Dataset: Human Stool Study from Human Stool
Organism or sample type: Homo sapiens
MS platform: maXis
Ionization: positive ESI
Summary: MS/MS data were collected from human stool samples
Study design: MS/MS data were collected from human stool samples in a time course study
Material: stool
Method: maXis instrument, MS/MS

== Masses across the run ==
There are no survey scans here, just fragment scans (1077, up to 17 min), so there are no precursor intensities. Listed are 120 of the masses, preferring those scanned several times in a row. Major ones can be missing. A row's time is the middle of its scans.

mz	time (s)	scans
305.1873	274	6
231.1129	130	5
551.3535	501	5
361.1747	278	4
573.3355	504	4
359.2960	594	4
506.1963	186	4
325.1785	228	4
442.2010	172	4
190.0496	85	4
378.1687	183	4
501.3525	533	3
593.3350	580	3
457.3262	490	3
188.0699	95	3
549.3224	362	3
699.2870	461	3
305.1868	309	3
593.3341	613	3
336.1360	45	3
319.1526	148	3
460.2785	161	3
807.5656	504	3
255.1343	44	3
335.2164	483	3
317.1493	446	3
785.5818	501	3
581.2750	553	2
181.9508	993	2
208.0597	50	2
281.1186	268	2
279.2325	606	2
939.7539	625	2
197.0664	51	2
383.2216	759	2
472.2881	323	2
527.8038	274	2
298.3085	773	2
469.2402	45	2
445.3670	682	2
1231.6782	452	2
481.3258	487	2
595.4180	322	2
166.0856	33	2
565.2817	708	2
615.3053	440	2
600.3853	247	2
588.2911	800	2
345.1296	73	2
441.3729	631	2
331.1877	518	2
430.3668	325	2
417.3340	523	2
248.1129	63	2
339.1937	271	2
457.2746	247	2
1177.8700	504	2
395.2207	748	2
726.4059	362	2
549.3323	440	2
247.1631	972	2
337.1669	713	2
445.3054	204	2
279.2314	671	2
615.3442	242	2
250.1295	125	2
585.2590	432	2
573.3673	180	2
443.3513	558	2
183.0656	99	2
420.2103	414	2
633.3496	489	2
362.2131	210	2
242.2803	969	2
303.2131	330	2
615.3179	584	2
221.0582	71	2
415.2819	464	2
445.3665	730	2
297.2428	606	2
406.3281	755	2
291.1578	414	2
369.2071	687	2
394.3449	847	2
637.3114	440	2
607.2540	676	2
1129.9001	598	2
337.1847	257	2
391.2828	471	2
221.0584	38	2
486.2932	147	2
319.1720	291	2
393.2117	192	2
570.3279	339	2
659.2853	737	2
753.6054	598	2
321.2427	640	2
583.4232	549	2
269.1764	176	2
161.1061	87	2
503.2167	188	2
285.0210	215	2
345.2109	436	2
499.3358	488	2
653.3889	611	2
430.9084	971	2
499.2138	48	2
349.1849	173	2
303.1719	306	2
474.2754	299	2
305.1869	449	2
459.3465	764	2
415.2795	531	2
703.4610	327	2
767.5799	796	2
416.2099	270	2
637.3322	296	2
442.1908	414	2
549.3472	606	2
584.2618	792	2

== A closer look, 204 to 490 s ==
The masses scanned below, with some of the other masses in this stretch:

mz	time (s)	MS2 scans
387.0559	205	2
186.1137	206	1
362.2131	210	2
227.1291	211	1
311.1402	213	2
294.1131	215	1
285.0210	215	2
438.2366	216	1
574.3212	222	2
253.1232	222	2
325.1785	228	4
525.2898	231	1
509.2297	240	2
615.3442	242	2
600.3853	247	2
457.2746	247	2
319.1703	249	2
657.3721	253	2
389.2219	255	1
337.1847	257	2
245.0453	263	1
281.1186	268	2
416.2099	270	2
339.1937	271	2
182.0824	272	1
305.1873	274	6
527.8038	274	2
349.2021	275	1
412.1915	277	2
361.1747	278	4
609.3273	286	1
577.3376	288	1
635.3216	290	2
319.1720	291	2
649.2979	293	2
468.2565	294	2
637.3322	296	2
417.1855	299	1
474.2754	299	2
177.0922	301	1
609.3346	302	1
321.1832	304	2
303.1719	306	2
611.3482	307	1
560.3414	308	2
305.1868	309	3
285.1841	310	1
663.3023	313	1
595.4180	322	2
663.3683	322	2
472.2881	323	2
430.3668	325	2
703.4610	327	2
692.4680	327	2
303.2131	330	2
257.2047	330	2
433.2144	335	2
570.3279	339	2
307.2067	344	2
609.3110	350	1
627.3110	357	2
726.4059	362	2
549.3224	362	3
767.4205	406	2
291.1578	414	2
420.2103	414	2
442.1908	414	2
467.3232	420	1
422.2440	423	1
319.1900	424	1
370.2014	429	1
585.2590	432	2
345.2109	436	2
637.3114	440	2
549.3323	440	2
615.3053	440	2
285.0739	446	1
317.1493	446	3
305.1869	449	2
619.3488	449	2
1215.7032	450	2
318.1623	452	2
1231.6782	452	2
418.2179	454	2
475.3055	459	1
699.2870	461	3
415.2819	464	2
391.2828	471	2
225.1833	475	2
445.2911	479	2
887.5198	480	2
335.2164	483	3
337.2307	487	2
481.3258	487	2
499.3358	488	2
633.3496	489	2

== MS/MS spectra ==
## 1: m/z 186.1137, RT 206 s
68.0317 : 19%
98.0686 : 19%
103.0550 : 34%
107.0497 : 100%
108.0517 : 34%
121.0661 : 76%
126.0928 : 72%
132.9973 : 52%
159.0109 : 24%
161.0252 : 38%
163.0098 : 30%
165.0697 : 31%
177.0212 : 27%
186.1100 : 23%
Best ion formula, uncertain: C9H16NO3+. Some main peaks are unassigned, so the spectrum may be mixed.

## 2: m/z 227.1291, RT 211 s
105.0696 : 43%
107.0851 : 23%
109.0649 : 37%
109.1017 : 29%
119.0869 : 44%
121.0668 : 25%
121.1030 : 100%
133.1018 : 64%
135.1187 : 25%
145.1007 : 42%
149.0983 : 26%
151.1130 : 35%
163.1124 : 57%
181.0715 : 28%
Best ion formula, uncertain: C12H19O4+. Some main peaks are unassigned, so the spectrum may be mixed.

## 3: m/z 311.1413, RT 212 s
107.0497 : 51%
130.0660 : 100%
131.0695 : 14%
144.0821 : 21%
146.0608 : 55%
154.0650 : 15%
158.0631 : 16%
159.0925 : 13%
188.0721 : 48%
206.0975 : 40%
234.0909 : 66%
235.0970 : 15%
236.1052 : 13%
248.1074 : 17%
[M+H]+ of C18H18N2O3; a weak lead is O=C(O)C(Cc1c[nH]c2ccccc12)NCc1ccc(O)cc1 or something close to it.
Structure candidates for C18H18N2O3 [M+H]+, most likely first: O=C(O)C(Cc1c[nH]c2ccccc12)NCc1ccc(O)cc1 0.28 | O=C(O)C(Cc1c[nH]c2ccccc12)NCc1ccccc1O 0.04 | something else 0.68
Peak assignments: 107.0497: C7H7O+ | 130.0660: C9H8N+ loss of C9H11NO3 | 144.0821: C10H10N+ loss of C8H9NO3 | 146.0608: C9H8NO+ loss of C9H11NO2 | 154.0650: C11H8N+ loss of C7H11NO3 | 159.0925: C10H11N2+ loss of C8H8O3 | 188.0721: C11H10NO2+ loss of C7H9NO | 206.0975: C15H12N+ loss of C3H7NO3 | 234.0909: C16H12NO+ loss of C2H7NO2 | 236.1052: C16H14NO+ loss of C2H5NO2 | 248.1074: C17H14NO+ loss of CH5NO2

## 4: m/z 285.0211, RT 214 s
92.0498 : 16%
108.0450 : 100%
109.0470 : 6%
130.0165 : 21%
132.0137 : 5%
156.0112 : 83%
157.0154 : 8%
Likely Sulfachloropyridazine, Nc1ccc(S(=O)(=O)Nc2ccc(Cl)nn2)cc1 (C10H9ClN4O2S, [M+H]+). Class: Benzene and substituted derivatives.
Structure candidates for C10H9ClN4O2S [M+H]+, most likely first: Sulfachloropyridazine, Nc1ccc(S(=O)(=O)Nc2ccc(Cl)nn2)cc1 0.82 | Sulfaclozine, Nc1ccc(S(=O)(=O)Nc2cncc(Cl)n2)cc1 0.06 | something else 0.12
Peak assignments: 92.0498: C6H6N+ from *c1ccc(N)cc1 | 108.0450: C6H6NO+ loss of C4H4ClN3OS | 130.0165: C4H5ClN3+ from *Nc1ccc(Cl)nn1 | 156.0112: C6H6NO2S+ from *S(=O)(=O)c1ccc(N)cc1

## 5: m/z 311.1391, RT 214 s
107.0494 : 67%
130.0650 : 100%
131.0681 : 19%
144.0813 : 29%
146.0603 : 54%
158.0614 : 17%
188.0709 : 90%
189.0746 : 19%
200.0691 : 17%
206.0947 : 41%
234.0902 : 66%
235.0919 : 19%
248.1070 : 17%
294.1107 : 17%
[M+H]+ of C18H18N2O3; a weak lead is O=C(O)C(Cc1c[nH]c2ccccc12)NCc1ccc(O)cc1 or something close to it.
Structure candidates for C18H18N2O3 [M+H]+, most likely first: O=C(O)C(Cc1c[nH]c2ccccc12)NCc1ccc(O)cc1 0.28 | O=C(O)C(Cc1c[nH]c2ccccc12)NCc1ccccc1O 0.04 | something else 0.68
Peak assignments: 107.0494: C7H7O+ | 130.0650: C9H8N+ loss of C9H11NO3 | 144.0813: C10H10N+ loss of C8H9NO3 | 146.0603: C9H8NO+ loss of C9H11NO2 | 158.0614: C10H8NO+ loss of C8H11NO2 | 188.0709: C11H10NO2+ loss of C7H9NO | 200.0691: C12H10NO2+ loss of C6H9NO | 206.0947: C15H12N+ loss of C3H7NO3 | 234.0902: C16H12NO+ loss of C2H7NO2 | 248.1070: C17H14NO+ loss of CH5NO2 | 294.1107: C18H16NO3+ loss of NH3

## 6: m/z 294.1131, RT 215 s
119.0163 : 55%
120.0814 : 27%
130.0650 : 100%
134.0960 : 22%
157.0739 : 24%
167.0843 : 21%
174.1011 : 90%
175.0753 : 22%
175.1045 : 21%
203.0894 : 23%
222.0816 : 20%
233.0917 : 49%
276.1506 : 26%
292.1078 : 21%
Comes out with scan 3, and the two masses fit one molecule, C18H18N2O3, as [M+H]+ there and [M+H-NH3]+ here. That would make the ion C18H16NO3+.

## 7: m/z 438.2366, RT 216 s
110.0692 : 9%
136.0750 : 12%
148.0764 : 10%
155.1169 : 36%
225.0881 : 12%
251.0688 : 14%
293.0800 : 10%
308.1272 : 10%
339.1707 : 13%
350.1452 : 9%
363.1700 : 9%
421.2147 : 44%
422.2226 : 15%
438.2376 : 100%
Best ion formula, uncertain: C25H32N3O4+.
Structure candidates for C25H31N3O4 [M+H]+, most likely first: Lunarine, O=C1CCC23C=CC(=O)NCCCCNCCCNC(=O)C=Cc4ccc(c2c4)OC3C1 0.47 | something else 0.53
Peak assignments: 110.0692: C5H8N3+ | 136.0750: C8H10NO+ | 148.0764: C9H10NO+ | 155.1169: C8H15N2O+ | 251.0688: C16H11O3+ loss of C9H21N3O | 293.0800: C18H13O4+ loss of C7H19N3 | 308.1272: C19H18NO3+ loss of C6H14N2O | 339.1707: C20H23N2O3+ loss of C5H9NO | 350.1452: C20H20N3O3+ loss of C5H12O | 363.1700: C22H23N2O3+ loss of C3H9NO | 421.2147: C25H29N2O4+ loss of NH3 | 438.2376: C25H32N3O4+ precursor

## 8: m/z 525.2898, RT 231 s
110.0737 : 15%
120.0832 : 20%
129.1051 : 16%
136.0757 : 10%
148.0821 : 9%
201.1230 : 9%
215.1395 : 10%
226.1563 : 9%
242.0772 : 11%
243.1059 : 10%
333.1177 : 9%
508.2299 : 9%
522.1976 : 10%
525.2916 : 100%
Best ion formula, uncertain: C22H46NaO12+. This ion alone may not settle the call.

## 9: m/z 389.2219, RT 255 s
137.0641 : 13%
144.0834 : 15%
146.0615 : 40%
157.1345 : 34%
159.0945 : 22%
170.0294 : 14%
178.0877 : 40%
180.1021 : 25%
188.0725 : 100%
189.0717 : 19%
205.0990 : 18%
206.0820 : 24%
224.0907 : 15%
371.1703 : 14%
Best ion formula, uncertain: C20H29N4O4+. A better scan would help confirm this.
Structure candidates for C20H28N4O4 [M+H]+, most likely first: CC(C)CC(NC(=O)C(C)N)C(=O)NC(Cc1c[nH]c2ccccc12)C(=O)O 0.20 | CCC(C)C(NC(=O)C(C)N)C(=O)NC(Cc1c[nH]c2ccccc12)C(=O)O 0.03 | something else 0.77
Peak assignments: 146.0615: C9H8NO+ | 157.1345: C8H17N2O+ | 178.0877: C10H12NO2+ | 180.1021: C10H14NO2+ | 189.0717: C15H9+ | 206.0820: C11H12NO3+ loss of C9H17N3O | 224.0907: C11H14NO4+ loss of C9H15N3

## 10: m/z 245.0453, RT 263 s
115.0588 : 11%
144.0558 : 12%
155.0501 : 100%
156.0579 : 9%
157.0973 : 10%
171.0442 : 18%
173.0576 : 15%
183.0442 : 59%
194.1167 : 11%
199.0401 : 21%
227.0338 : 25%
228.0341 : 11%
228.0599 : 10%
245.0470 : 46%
The ion is C13H9O5+.
Peak assignments: 155.0501: C11H7O+ loss of C2H2O4 | 171.0442: C11H7O2+ loss of C2H2O3 | 173.0576: C11H9O2+ loss of C2O3 | 183.0442: C12H7O2+ loss of CH2O3 | 199.0401: C12H7O3+ loss of CH2O2 | 227.0338: C13H7O4+ loss of H2O

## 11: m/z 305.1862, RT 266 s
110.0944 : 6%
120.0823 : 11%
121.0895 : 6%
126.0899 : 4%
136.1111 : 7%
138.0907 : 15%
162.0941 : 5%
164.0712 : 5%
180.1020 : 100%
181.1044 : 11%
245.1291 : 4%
The ion is C17H25N2O3+. A better scan would help confirm this.
Peak assignments: 110.0944: C7H12N+ loss of C10H13NO3 | 120.0823: C8H10N+ loss of C9H15NO3 | 126.0899: C7H12NO+ loss of C10H13NO2 | 136.1111: C9H14N+ loss of C8H11NO3 | 138.0907: C8H12NO+ loss of C9H13NO2 | 164.0712: C9H10NO2+ loss of C8H15NO | 180.1020: C10H14NO2+ loss of C7H11NO | 245.1291: C14H17N2O2+ loss of C3H8O

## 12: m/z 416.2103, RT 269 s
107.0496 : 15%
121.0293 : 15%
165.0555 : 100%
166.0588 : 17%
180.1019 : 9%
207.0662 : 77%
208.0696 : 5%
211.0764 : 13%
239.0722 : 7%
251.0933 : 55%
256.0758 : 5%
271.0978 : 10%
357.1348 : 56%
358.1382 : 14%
Best ion formula, uncertain: C23H30NO6+.
Peak assignments: 107.0496: C7H7O+ | 121.0293: C7H5O2+ | 165.0555: C9H9O3+ | 180.1019: C10H14NO2+ | 207.0662: C11H11O4+ | 211.0764: C14H11O2+ | 239.0722: C15H11O3+ loss of C8H19NO3 | 271.0978: C16H15O4+ loss of C7H15NO2 | 357.1348: C20H21O6+ loss of C3H9N

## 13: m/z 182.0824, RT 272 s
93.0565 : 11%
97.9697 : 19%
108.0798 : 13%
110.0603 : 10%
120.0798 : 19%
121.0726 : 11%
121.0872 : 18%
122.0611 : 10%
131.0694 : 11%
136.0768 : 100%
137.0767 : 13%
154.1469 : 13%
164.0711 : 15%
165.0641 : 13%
The ion is C9H12NO3+.
Peak assignments: 108.0798: C7H10N+ loss of C2H2O3 | 110.0603: C6H8NO+ loss of C3H4O2 | 120.0798: C8H10N+ loss of CH2O3 | 122.0611: C7H8NO+ loss of C2H4O2 | 136.0768: C8H10NO+ loss of CH2O2 | 164.0711: C9H10NO2+ loss of H2O

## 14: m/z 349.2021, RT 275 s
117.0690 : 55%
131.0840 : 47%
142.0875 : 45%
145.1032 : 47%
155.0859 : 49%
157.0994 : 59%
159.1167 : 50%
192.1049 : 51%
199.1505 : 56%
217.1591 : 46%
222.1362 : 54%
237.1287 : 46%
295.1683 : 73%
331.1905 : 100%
Likely formula C20H28O5 ([M+H]+, ion C20H29O5+).
Peak assignments: 117.0690: C9H9+ | 131.0840: C10H11+ | 155.0859: C12H11+ loss of C8H18O5 | 157.0994: C12H13+ loss of C8H16O5 | 159.1167: C12H15+ loss of C8H14O5 | 217.1591: C15H21O+ loss of C5H8O4 | 237.1287: C17H17O+ | 295.1683: C20H23O2+ loss of 3 H2O | 331.1905: C20H27O4+ loss of H2O

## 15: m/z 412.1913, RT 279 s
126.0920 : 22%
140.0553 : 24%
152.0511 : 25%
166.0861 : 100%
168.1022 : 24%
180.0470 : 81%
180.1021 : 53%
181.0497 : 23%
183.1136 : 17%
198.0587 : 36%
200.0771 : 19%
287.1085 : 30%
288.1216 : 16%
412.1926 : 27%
The ion is C19H30N3O5S+. A better scan would help confirm this.
Peak assignments: 126.0920: C7H12NO+ | 140.0553: C3H10NO5+ | 152.0511: C8H10NS+ | 166.0861: C9H12NO2+ | 168.1022: C9H14NO2+ | 180.0470: C9H10NOS+ | 180.1021: C10H14NO2+ | 183.1136: C9H15N2O2+ | 198.0587: C9H12NO2S+ | 288.1216: C16H18NO4+ | 412.1926: C19H30N3O5S+ precursor

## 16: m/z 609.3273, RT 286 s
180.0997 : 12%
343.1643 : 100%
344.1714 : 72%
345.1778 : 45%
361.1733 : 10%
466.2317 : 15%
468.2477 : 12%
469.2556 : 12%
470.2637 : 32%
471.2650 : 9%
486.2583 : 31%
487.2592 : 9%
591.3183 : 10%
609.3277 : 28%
Best ion formula, uncertain: C33H45N4O7+.
Peak assignments: 469.2556: C28H37O6+ loss of C5H8N4O | 591.3183: C33H43N4O6+ loss of H2O | 609.3277: C33H45N4O7+ precursor

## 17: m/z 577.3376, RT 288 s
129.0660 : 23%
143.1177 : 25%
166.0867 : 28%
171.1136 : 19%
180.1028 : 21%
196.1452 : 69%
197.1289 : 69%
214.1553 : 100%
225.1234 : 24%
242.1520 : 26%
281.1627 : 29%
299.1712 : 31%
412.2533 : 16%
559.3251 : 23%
[M+H]+ of C28H44N6O7; a weak lead is CCC(C)C(NC(=O)C(N)CCC(N)=O)C(=O)NCC(=O)NC(CC(C)C)C(=O)NC(Cc1ccccc1)C(=O)O or something close to it. Class: Polypeptides.
Structure candidates for C28H44N6O7 [M+H]+, most likely first: CCC(C)C(NC(=O)C(N)CCC(N)=O)C(=O)NCC(=O)NC(CC(C)C)C(=O)NC(Cc1ccccc1)C(=O)O 0.16 | CCC(C)C(NC(=O)CNC(=O)C(NC(=O)C(N)CCC(N)=O)C(C)CC)C(=O)NC(Cc1ccccc1)C(=O)O (in silico) 0.05 | something else 0.79
Peak assignments: 129.0660: C5H9N2O2+ | 143.1177: C7H15N2O+ | 166.0867: C9H12NO2+ | 171.1136: C8H15N2O2+ | 180.1028: C10H14NO2+ | 196.1452: C10H18N3O+ | 197.1289: C10H17N2O2+ | 214.1553: C10H20N3O2+ | 225.1234: C11H17N2O3+ | 559.3251: C28H43N6O6+ loss of H2O

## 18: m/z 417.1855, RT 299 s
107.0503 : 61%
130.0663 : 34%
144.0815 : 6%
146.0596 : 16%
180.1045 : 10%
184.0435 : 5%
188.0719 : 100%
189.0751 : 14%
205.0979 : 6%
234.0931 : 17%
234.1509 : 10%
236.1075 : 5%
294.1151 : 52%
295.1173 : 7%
Likely formula C25H24N2O4 ([M+H]+, ion C25H25N2O4+).
Peak assignments: 107.0503: C7H7O+ | 130.0663: C9H8N+ | 144.0815: C10H10N+ | 146.0596: C9H8NO+ | 188.0719: C11H10NO2+ | 205.0979: C11H13N2O2+ | 234.0931: C16H12NO+ loss of C9H13NO3 | 236.1075: C16H14NO+ loss of C9H11NO3

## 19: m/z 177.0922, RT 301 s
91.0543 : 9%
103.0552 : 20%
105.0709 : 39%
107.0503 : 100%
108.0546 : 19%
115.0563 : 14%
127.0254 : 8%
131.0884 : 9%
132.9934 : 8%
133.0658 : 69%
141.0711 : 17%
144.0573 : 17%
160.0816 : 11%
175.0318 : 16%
The ion is C11H13O2+.
Structure candidates, most likely first: 5-(4-hydroxyphenyl) valeric acid, O=C(O)CCCCc1ccc(O)cc1 as [M+H-H2O]+ 0.04 | 5-(3-hydroxyphenyl)pentanoic Acid, O=C(O)CCCCc1cccc(O)c1 as [M+H-H2O]+ 0.04 | 2-hydroxy-6,7,8,9-tetrahydrobenzo[7]annulen-5-one, O=C1CCCCc2cc(O)ccc21 as [M+H]+ 0.03 | something else 0.89
Peak assignments: 91.0543: C7H7+ loss of C4H6O2 | 103.0552: C8H7+ loss of C3H6O2 | 105.0709: C8H9+ loss of C3H4O2 | 107.0503: C7H7O+ loss of C4H6O | 133.0658: C9H9O+ loss of C2H4O | 141.0711: C11H9+ loss of 2 H2O

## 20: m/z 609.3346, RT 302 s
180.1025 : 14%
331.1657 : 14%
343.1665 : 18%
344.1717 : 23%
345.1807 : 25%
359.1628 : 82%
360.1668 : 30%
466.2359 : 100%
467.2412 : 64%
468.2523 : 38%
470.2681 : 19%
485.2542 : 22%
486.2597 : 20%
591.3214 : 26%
Likely formula C33H44N4O7 ([M+H]+, ion C33H45N4O7+). Class: Tetrapyrroles and derivatives.
Peak assignments: 180.1025: C10H14NO2+ | 467.2412: C28H35O6+ loss of C5H10N4O | 485.2542: C28H37O7+ loss of C5H8N4 | 591.3214: C33H43N4O6+ loss of H2O

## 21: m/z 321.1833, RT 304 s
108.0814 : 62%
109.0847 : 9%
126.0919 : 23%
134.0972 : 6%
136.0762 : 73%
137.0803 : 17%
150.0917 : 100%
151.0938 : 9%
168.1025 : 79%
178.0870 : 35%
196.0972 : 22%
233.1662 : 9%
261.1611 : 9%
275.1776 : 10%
Likely formula C17H24N2O4 ([M+H]+, ion C17H25N2O4+). A better scan would help confirm this.
Peak assignments: 108.0814: C7H10N+ | 126.0919: C7H12NO+ loss of C10H13NO3 | 134.0972: C9H12N+ loss of C8H13NO4 | 136.0762: C8H10NO+ loss of C9H15NO3 | 150.0917: C9H12NO+ loss of C8H13NO3 | 168.1025: C9H14NO2+ loss of C8H11NO2 | 178.0870: C10H12NO2+ loss of C7H13NO2 | 196.0972: C10H14NO3+ loss of C7H11NO | 233.1662: C14H21N2O+ loss of C3H4O3 | 261.1611: C15H21N2O2+ loss of C2H4O2 | 275.1776: C16H23N2O2+ loss of CH2O2

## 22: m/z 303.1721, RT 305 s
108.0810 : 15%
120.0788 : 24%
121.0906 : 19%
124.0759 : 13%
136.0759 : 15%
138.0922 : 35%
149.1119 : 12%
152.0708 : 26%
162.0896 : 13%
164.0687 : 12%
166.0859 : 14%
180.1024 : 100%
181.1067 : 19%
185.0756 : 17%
Likely formula C17H22N2O3 ([M+H]+, ion C17H23N2O3+). A better scan would help confirm this.
Peak assignments: 108.0810: C7H10N+ loss of C10H13NO3 | 120.0788: C8H10N+ loss of C9H13NO3 | 124.0759: C7H10NO+ loss of C10H13NO2 | 136.0759: C8H10NO+ loss of C9H13NO2 | 138.0922: C8H12NO+ loss of C9H11NO2 | 152.0708: C8H10NO2+ loss of C9H13NO | 162.0896: C10H12NO+ loss of C7H11NO2 | 164.0687: C9H10NO2+ loss of C8H13NO | 166.0859: C9H12NO2+ loss of C8H11NO | 180.1024: C10H14NO2+ loss of C7H9NO

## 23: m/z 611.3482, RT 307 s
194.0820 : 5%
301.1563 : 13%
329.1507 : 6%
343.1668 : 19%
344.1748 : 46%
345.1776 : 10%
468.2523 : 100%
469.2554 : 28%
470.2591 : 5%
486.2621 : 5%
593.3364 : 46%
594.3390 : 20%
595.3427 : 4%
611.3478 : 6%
Likely formula C33H46N4O7 ([M+H]+, ion C33H47N4O7+). Class: Tetrapyrroles and derivatives. A better scan would help confirm this.
Peak assignments: 194.0820: C10H12NO3+ | 344.1748: C22H22N3O+ | 593.3364: C33H45N4O6+ loss of H2O | 611.3478: C33H47N4O7+ precursor

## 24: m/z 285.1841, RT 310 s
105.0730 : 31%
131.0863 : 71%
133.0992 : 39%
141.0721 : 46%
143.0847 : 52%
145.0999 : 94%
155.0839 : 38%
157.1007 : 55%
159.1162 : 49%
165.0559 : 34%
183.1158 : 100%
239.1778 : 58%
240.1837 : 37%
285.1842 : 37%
The ion is C19H25O2+.
Peak assignments: 131.0863: C10H11+ loss of C9H14O2 | 133.0992: C10H13+ loss of C9H12O2 | 143.0847: C11H11+ loss of C8H14O2 | 145.0999: C11H13+ loss of C8H12O2 | 155.0839: C12H11+ loss of C7H14O2 | 157.1007: C12H13+ loss of C7H12O2 | 159.1162: C12H15+ loss of C7H10O2 | 183.1158: C14H15+ loss of C5H10O2 | 239.1778: C18H23+ loss of CH2O2 | 285.1842: C19H25O2+ precursor

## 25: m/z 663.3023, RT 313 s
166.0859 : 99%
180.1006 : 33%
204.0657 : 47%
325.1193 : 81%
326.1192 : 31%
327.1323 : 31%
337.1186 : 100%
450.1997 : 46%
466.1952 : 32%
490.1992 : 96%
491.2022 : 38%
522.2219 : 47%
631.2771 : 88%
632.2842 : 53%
Likely formula C35H42N4O9 ([M+H]+, ion C35H43N4O9+). Class: Tetrapyrroles and derivatives.
Structure candidates for C35H42N4O9 [M+H]+, most likely first: COC(=O)C1C(=O)c2c([nH]c(Cc3[nH]c(C=O)c(C)c3CCO)c2C)C1c1[nH]c(CC2NC(=O)C(CCO)=C2C)c(C)c1CCC(=O)O (in silico) 0.22 | something else 0.78
Peak assignments: 166.0859: C9H12NO2+ | 180.1006: C10H14NO2+ | 204.0657: C11H10NO3+ | 450.1997: C25H28N3O5+ | 631.2771: C34H39N4O8+ loss of CH4O

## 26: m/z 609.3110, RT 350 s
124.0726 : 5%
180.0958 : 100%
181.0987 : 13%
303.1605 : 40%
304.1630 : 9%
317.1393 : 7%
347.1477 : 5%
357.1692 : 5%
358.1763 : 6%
Best ion formula, uncertain: C33H43N4O7+. What was isolated is the M+2 isotope of that ion.

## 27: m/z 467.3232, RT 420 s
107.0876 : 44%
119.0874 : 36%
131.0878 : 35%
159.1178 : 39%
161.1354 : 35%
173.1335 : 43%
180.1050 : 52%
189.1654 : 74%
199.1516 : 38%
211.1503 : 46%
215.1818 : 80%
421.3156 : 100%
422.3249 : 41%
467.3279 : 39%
Best ion formula, uncertain: C27H47O4S+.
Structure candidates for C27H46O4S [M+H]+, most likely first: cholesterol sulfate, CC(C)CCCC(C)C1CCC2C3CC=C4CC(OS(=O)(=O)O)CCC4(C)C3CCC12C 0.28 | something else 0.72
Peak assignments: 119.0874: C6H15S+ | 131.0878: C7H15S+ | 159.1178: C12H15+ | 161.1354: C9H21S+ | 199.1516: C12H23S+ | 211.1503: C13H23S+ | 215.1818: C13H27S+ | 421.3156: C26H45O2S+ loss of CH2O2

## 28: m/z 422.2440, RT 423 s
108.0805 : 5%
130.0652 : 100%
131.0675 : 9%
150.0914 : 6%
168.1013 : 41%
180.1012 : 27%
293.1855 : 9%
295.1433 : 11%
Likely formula C25H31N3O3 ([M+H]+, ion C25H32N3O3+).
Peak assignments: 108.0805: C7H10N+ | 130.0652: C9H8N+ | 150.0914: C9H12NO+ | 168.1013: C9H14NO2+ | 180.1012: C10H14NO2+ | 293.1855: C16H25N2O3+ loss of C9H7N | 295.1433: C18H19N2O2+ loss of C7H13NO

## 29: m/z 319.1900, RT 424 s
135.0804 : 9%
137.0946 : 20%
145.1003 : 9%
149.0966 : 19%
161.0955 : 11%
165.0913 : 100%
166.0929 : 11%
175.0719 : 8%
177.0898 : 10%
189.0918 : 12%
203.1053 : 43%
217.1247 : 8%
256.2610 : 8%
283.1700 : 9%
Likely formula C19H26O4 ([M+H]+, ion C19H27O4+).
Peak assignments: 135.0804: C9H11O+ loss of C10H16O3 | 137.0946: C9H13O+ loss of C10H14O3 | 145.1003: C11H13+ loss of C8H14O4 | 149.0966: C10H13O+ loss of C9H14O3 | 161.0955: C11H13O+ loss of C8H14O3 | 165.0913: C10H13O2+ loss of C9H14O2 | 177.0898: C11H13O2+ loss of C8H14O2 | 189.0918: C12H13O2+ loss of C7H14O2 | 203.1053: C13H15O2+ loss of C6H12O2 | 283.1700: C19H23O2+ loss of 2 H2O

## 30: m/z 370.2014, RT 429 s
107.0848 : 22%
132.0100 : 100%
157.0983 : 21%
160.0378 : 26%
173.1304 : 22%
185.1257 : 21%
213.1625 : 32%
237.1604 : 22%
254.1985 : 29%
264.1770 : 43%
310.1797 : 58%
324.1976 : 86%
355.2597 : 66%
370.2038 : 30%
Best ion formula, uncertain: C22H28NO4+.
Peak assignments: 107.0848: C8H11+ | 160.0378: C9H6NO2+ | 173.1304: C13H17+ loss of C9H11NO4 | 213.1625: C16H21+ loss of C6H7NO4 | 264.1770: C19H22N+ loss of C3H6O4 | 310.1797: C20H24NO2+ loss of C2H4O2 | 324.1976: C21H26NO2+ loss of CH2O2 | 370.2038: C22H28NO4+ precursor

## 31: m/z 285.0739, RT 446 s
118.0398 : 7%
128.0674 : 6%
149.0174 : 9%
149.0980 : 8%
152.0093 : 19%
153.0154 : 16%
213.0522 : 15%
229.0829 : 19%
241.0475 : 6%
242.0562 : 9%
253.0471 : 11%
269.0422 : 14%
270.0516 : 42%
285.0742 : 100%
[M+H]+ of C16H12O5; probably biochanin A, COc1ccc(-c2coc3cc(O)cc(O)c3c2=O)cc1 or a near isomer. Class: Isoflavonoids.
Structure candidates for C16H12O5 [M+H]+, most likely first: biochanin A, COc1ccc(-c2coc3cc(O)cc(O)c3c2=O)cc1 0.28 | 5,7-dihydroxy-3-(2-methoxyphenyl)-4H-chromen-4-one, COc1ccccc1-c1coc2cc(O)cc(O)c2c1=O 0.04 | something else 0.68
Peak assignments: 213.0522: C13H9O3+ loss of C3H4O2 | 229.0829: C14H13O3+ loss of C2O2 | 241.0475: C14H9O4+ loss of C2H4O | 253.0471: C15H9O4+ loss of CH4O | 269.0422: C15H9O5+ loss of CH4 | 285.0742: C16H13O5+ precursor

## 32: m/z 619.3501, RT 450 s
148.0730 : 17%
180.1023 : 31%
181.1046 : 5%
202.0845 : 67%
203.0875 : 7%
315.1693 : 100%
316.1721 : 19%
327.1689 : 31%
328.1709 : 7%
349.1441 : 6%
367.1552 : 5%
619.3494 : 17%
Likely Stercobilinogen, CCC1C(=O)NC(Cc2[nH]c(Cc3[nH]c(CC4NC(=O)C(C)C4CC)c(C)c3CCC(=O)O)c(CCC(=O)O)c2C)C1C (C33H48N4O6, [M+Na]+). Class: Tetrapyrroles and derivatives.
Structure candidates for C33H48N4O6 [M+Na]+, most likely first: Stercobilinogen, CCC1C(=O)NC(Cc2[nH]c(Cc3[nH]c(CC4NC(=O)C(C)C4CC)c(C)c3CCC(=O)O)c(CCC(=O)O)c2C)C1C 0.72 | something else 0.28
Peak assignments: 180.1023: C10H14NO2+ | 619.3494: C33H48N4NaO6+ precursor

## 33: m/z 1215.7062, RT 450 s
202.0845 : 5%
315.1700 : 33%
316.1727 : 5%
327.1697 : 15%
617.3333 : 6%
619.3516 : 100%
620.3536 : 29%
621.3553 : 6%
Comes out with scan 32, and together they fit one molecule, C33H48N4O6, as [M+Na]+ there and [2M+Na]+ here. So this ion is probably C66H96N8NaO12+.

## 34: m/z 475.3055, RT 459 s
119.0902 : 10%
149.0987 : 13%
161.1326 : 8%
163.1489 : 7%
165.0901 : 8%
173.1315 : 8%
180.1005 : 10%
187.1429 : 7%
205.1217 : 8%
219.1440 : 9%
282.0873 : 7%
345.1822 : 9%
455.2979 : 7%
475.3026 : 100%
Best ion formula, uncertain: C28H43O6+.

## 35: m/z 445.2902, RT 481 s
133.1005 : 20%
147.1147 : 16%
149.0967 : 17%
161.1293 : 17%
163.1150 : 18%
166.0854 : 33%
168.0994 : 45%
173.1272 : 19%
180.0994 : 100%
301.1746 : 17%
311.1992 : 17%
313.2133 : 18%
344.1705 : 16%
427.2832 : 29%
Best ion formula, uncertain: C27H41O5+. A better scan would help confirm this.
Structure candidates for C27H40O5 [M+H]+, most likely first: CC1CCC2(OC1)OC1CC3C4=C(CC(=O)C3(C)C1C2C)C1(C)CC(O)C(O)CC1CC4 0.12 | Kammogenin, CC1CCC2(OC1)OC1CC3C4CC=C5CC(O)C(O)CC5(C)C4CC(=O)C3(C)C1C2C 0.07 | something else 0.81
Peak assignments: 133.1005: C10H13+ | 147.1147: C11H15+ | 149.0967: C10H13O+ | 311.1992: C21H27O2+ loss of C6H14O3 | 313.2133: C21H29O2+ loss of C6H12O3 | 427.2832: C27H39O4+ loss of H2O

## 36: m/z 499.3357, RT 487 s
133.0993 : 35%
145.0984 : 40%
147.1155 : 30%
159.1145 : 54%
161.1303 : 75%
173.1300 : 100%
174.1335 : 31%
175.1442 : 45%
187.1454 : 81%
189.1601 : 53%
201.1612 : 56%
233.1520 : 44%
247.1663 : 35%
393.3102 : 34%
Likely formula C31H46O5 ([M+H]+, ion C31H47O5+). Some main peaks are unassigned, so the spectrum may be mixed.

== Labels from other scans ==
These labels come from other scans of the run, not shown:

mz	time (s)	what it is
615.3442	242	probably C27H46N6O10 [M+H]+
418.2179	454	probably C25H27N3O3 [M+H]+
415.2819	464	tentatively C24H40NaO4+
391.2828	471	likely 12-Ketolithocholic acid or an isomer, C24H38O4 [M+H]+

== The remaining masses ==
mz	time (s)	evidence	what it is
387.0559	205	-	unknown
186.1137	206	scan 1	tentatively C9H16NO3+ (the spectrum may be mixed)
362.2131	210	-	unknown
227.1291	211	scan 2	tentatively C12H19O4+ (the spectrum may be mixed)
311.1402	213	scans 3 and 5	tentatively O=C(O)C(Cc1c[nH]c2ccccc12)NCc1ccc(O)cc1 or an isomer, C18H18N2O3 [M+H]+
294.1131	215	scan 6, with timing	probably [M+H-NH3]+ of the molecule that gives 311.1402 (tentatively O=C(O)C(Cc1c[nH]c2ccccc12)NCc1ccc(O)cc1 or an isomer)
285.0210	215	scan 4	likely Sulfachloropyridazine, C10H9ClN4O2S [M+H]+, often an added standard
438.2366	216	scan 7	tentatively C25H32N3O4+
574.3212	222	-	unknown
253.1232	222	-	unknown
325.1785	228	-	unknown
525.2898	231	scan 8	tentatively C22H46NaO12+
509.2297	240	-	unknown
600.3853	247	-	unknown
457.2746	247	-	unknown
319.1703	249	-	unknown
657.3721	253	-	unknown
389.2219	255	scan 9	tentatively C20H29N4O4+
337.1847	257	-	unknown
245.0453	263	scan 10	C13H9O5+
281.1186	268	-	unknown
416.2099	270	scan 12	tentatively C23H30NO6+
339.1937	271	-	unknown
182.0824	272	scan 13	C9H12NO3+
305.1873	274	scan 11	probably C17H25N2O3+
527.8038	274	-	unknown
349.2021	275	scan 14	probably C20H28O5 [M+H]+
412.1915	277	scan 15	probably C19H30N3O5S+
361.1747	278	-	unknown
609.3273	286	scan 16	tentatively C33H45N4O7+
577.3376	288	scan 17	tentatively CCC(C)C(NC(=O)C(N)CCC(N)=O)C(=O)NCC(=O)NC(CC(C)C)C(=O)NC(Cc1ccccc1)C(=O)O or an isomer, C28H44N6O7 [M+H]+
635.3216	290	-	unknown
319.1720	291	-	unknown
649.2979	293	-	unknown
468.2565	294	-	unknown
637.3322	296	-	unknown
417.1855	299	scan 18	probably C25H24N2O4 [M+H]+
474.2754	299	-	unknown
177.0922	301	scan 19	C11H13O2+
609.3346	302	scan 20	probably C33H44N4O7 [M+H]+
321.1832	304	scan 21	probably C17H24N2O4 [M+H]+
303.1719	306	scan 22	probably C17H22N2O3 [M+H]+
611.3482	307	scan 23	probably C33H46N4O7 [M+H]+
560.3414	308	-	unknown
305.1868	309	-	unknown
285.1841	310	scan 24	C19H25O2+
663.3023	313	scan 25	probably C35H42N4O9 [M+H]+
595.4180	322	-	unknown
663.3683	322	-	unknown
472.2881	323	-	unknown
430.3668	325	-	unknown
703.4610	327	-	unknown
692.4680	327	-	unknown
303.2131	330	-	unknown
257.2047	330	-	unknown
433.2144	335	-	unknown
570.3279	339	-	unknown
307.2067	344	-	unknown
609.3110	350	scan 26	perhaps an isotope peak of C33H43N4O7+
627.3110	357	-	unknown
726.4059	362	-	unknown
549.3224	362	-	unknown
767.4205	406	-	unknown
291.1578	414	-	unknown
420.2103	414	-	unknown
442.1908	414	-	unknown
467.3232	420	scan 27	tentatively C27H47O4S+
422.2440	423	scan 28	probably C25H31N3O3 [M+H]+
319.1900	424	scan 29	probably C19H26O4 [M+H]+
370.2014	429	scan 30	tentatively C22H28NO4+
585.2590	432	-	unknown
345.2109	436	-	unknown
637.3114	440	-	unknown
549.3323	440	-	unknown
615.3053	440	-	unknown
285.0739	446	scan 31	likely biochanin A or an isomer, C16H12O5 [M+H]+
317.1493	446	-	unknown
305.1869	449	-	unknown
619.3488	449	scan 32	likely Stercobilinogen, C33H48N4O6 [M+Na]+
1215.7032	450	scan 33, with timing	probably [2M+Na]+ of the molecule that gives 619.3488 (likely Stercobilinogen)
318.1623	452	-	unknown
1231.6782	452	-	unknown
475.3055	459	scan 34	tentatively C28H43O6+
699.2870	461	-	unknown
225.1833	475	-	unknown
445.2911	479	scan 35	tentatively C27H41O5+
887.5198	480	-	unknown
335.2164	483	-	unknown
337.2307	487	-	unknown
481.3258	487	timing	probably [M+H-H2O]+ of the molecule that gives 499.3358 (C31H46O5)
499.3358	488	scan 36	probably C31H46O5 [M+H]+ (the spectrum may be mixed)
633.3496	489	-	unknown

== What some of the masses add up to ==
- At 213 s, 2 masses probably come from one molecule, tentatively O=C(O)C(Cc1c[nH]c2ccccc12)NCc1ccc(O)cc1 or an isomer (C18H18N2O3): 311.1402 [M+H]+ and 294.1131 [M+H-NH3]+.
- At 449 s, 2 masses probably come from one molecule, likely Stercobilinogen (C33H48N4O6): 619.3488 [M+Na]+ and 1215.7032 [2M+Na]+.
- At 488 s, 2 masses probably come from one molecule, C31H46O5: 499.3358 [M+H]+ and 481.3258 [M+H-H2O]+.